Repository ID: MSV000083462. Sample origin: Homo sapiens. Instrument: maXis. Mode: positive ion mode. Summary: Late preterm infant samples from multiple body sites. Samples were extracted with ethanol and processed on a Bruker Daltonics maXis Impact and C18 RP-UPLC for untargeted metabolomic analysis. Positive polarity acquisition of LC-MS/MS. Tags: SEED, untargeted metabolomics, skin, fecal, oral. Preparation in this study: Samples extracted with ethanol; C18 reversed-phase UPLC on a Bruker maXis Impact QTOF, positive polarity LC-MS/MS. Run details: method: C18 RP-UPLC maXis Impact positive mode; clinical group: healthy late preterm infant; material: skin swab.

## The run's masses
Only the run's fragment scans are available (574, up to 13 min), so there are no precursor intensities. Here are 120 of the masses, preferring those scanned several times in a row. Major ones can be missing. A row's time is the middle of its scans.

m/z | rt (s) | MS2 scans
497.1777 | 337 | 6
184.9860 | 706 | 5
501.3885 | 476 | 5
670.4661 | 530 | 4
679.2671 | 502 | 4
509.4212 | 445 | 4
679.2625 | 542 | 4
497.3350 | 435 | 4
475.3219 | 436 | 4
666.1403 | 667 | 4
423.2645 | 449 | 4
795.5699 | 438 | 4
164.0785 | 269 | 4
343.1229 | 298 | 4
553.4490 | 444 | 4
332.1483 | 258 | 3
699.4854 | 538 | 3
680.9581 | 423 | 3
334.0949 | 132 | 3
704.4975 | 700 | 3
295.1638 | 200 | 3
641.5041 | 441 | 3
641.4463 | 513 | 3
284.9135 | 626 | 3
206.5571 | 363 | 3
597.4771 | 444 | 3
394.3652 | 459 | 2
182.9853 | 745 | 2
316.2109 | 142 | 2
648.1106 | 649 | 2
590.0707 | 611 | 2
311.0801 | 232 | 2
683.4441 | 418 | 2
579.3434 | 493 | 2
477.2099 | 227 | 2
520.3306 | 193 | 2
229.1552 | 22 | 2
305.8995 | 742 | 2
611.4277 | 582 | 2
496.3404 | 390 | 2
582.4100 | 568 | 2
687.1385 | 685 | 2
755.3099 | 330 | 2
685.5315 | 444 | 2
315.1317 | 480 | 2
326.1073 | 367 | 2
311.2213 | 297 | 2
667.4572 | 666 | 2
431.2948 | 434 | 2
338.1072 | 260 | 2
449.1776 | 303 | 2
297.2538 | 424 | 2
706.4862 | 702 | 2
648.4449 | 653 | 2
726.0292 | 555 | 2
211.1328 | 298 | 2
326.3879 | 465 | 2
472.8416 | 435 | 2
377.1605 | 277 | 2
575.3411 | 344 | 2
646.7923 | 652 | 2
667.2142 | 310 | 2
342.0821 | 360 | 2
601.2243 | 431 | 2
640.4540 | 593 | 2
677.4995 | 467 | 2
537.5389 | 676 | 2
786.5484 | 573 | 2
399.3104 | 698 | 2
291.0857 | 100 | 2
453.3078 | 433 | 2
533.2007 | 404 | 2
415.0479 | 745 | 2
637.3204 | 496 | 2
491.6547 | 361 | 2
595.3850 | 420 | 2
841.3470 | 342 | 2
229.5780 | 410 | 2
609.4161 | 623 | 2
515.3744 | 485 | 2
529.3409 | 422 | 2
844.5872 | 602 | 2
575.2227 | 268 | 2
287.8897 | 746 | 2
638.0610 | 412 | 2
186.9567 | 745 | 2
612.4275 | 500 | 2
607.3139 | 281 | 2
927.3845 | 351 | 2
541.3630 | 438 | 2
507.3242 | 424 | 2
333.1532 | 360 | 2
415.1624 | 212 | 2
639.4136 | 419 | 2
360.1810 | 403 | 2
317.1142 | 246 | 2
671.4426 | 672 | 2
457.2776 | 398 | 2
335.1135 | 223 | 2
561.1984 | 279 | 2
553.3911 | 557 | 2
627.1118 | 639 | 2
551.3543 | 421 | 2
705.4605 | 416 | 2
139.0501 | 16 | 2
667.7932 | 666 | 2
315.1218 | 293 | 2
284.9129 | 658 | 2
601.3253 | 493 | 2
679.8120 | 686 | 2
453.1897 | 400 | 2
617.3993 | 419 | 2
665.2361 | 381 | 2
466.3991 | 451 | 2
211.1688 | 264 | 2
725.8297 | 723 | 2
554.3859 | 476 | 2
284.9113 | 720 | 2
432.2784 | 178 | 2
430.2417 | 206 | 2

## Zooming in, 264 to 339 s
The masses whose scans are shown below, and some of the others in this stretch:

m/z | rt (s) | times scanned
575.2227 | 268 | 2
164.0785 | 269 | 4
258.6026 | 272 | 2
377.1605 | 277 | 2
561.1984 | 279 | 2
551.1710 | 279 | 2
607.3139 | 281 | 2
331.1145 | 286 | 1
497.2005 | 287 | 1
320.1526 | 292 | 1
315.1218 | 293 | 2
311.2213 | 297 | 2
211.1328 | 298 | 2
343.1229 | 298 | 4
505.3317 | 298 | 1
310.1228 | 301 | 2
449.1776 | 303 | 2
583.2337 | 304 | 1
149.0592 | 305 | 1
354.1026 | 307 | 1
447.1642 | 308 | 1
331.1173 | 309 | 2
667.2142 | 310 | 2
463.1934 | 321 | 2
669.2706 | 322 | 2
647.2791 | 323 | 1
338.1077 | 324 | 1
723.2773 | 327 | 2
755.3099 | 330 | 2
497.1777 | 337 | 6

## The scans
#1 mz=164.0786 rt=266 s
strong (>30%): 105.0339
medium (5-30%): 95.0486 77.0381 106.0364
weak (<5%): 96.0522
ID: Composition C10H11O2+; not identified further. The selected precursor is its M+1 isotope peak. (p = 0.97)

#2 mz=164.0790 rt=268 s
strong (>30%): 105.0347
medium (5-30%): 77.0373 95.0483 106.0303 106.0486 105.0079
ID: Composition C10H11O2+; not identified further. The selected precursor is its M+1 isotope peak. (p = 0.93)

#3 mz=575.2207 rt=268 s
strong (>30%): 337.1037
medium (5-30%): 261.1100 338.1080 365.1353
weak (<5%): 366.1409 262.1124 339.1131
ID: Tentative composition C31H36NaO9+. (p = 0.60)

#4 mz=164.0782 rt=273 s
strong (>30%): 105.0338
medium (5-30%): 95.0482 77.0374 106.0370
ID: Composition C10H11O2+; not identified further. The selected precursor is its M+1 isotope peak. (p = 0.96)

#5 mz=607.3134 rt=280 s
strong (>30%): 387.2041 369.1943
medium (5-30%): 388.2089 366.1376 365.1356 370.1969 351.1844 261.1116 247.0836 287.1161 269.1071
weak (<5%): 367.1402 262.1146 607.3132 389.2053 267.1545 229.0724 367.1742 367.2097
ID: Ion C33H43N4O7+, likely [M+H]+ of C33H42N4O7; structure open. (p = 0.81). Class: Tetrapyrroles and derivatives. A better scan would help confirm this.
Peak assignments:
  366.1376 C21H20NO5+
  607.3132 C33H43N4O7+ (precursor)

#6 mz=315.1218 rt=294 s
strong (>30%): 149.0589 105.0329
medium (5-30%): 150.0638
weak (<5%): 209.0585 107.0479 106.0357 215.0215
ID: Ion C18H19O5+, likely [M+H]+ of C18H18O5; structure open. A better scan would help confirm this. (p = 0.84).
Peak assignments:
  105.0329 C7H5O+
  149.0589 C9H9O2+
  209.0585 C14H9O2+

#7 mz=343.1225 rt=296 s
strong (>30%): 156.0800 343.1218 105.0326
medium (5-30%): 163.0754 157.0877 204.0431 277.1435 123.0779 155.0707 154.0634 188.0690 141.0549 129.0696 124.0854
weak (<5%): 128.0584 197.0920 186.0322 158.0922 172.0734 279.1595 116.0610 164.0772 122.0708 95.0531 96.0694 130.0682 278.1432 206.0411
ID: Formula candidates: C17H19N4O2S+ 0.40.

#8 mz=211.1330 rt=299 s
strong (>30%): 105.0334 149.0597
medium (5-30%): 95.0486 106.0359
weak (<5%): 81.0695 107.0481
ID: Ion C12H19O3+, likely [M+H]+ of C12H18O3; structure open. (p = 0.84).
Peak assignments:
  95.0486 C6H7O+
  105.0334 C7H5O+
  149.0597 C9H9O2+

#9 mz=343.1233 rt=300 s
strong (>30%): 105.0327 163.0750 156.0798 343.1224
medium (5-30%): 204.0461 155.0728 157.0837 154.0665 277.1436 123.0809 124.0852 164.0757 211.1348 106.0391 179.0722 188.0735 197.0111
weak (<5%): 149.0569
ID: Formula candidates: C17H19N4O2S+ 0.52. Top candidate: [M+H]+ of C17H18N4O2S. If C17H19N4O2S+: assigned ions: 277.1436 C17H17N4+, 197.0111 C6H5N4O2S+, 188.0735 C8H14NO2S+, 163.0750 C10H11O2+, 156.0798 C11H10N+, 123.0809 C8H11O+, 106.0391 C5H4N3+, 105.0327 C7H5O+.

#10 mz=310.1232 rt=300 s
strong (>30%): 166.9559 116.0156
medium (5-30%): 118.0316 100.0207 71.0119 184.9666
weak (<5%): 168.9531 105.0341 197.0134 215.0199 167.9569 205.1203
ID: Tentative composition C12H25NO4PS+. (p = 0.67).
Candidates for C12H24NO4PS [M+H]+, with the chance of each:
  CCCCOP(=O)(OCCCC)SC=CC(=O)NC (in silico) 0.13
  something else 0.87
Peak assignments:
  100.0207 C4H6NS+
  116.0156 C4H6NOS+
  118.0316 C4H8NOS+
  166.9559 C3H4O4PS+

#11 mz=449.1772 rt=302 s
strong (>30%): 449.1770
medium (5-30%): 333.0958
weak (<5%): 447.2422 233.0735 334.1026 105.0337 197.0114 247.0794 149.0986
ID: Tentative composition C21H30NaO9+. A better scan would help confirm this. (p = 0.86).
Peak assignments:
  105.0337 C7H5O+
  333.0958 C15H18NaO7+
  449.1770 C21H30NaO9+ (precursor)

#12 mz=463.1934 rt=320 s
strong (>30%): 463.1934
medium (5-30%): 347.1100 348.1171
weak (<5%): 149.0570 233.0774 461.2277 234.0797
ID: Ion C22H32NaO9+, likely [M+Na]+ of C22H32O9; structure open. (p = 0.88).
Peak assignments:
  149.0570 C7H10NaO2+
  233.0774 C11H14NaO4+
  347.1100 C16H20NaO7+
  463.1934 C22H32NaO9+ (precursor)

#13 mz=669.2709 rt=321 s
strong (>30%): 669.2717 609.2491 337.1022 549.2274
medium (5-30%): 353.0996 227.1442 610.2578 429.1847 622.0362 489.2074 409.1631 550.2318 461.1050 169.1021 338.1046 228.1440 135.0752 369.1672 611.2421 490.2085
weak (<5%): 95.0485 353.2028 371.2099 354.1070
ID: Tentative composition C30H46NaO15+. A better scan would help confirm this. (p = 0.73).
Peak assignments:
  169.1021 C13H13+
  227.1442 C16H19O+
  369.1672 C20H26NaO5+
  371.2099 C19H31O7+
  429.1847 C22H30NaO7+
  489.2074 C24H34NaO9+
  549.2274 C26H38NaO11+
  609.2491 C28H42NaO13+
  669.2717 C30H46NaO15+ (precursor)

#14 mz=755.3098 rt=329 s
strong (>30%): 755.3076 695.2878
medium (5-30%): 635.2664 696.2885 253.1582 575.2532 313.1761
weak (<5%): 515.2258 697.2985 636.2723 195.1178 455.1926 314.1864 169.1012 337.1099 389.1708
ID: Tentative composition C34H52NaO17+. (p = 0.67).
Peak assignments:
  169.1012 C13H13+
  195.1178 C15H15+
  313.1761 C18H26NaO3+
  695.2878 C32H48NaO15+
  697.2985 C32H50NaO15+
  755.3076 C34H52NaO17+ (precursor)

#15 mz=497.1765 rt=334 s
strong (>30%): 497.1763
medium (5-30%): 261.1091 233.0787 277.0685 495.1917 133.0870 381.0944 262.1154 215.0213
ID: Ion C25H30NaO9+, likely [M+Na]+ of C25H30O9; structure open. (p = 0.87). Class: Benzene and substituted derivatives. A better scan would help confirm this.
Peak assignments:
  133.0870 C6H13O3+
  215.0213 C8H7O7+
  261.1091 C13H18NaO4+
  381.0944 C19H18NaO7+
  497.1763 C25H30NaO9+ (precursor)

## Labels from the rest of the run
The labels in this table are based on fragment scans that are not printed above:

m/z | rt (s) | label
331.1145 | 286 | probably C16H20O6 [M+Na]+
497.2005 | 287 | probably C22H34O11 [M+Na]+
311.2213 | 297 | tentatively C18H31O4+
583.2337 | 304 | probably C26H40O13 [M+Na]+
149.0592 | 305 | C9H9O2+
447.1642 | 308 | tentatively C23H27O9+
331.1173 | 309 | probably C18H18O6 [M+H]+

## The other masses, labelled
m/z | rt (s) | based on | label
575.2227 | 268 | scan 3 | tentatively C31H36NaO9+
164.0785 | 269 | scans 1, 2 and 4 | perhaps an isotope peak of C10H11O2+
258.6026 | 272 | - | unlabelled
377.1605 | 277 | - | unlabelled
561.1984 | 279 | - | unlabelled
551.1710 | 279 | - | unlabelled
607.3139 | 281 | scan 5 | probably C33H42N4O7 [M+H]+
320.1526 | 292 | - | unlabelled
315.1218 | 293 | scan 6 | probably C18H18O5 [M+H]+
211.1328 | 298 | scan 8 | probably C12H18O3 [M+H]+
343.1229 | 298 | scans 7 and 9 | unlabelled
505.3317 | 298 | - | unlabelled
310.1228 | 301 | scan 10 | tentatively C12H25NO4PS+
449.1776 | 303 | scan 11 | tentatively C21H30NaO9+
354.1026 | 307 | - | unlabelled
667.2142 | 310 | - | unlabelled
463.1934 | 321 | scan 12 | probably C22H32O9 [M+Na]+
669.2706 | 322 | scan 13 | tentatively C30H46NaO15+
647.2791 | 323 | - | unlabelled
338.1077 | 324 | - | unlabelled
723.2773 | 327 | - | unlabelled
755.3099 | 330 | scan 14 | tentatively C34H52NaO17+
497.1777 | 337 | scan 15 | probably C25H30O9 [M+Na]+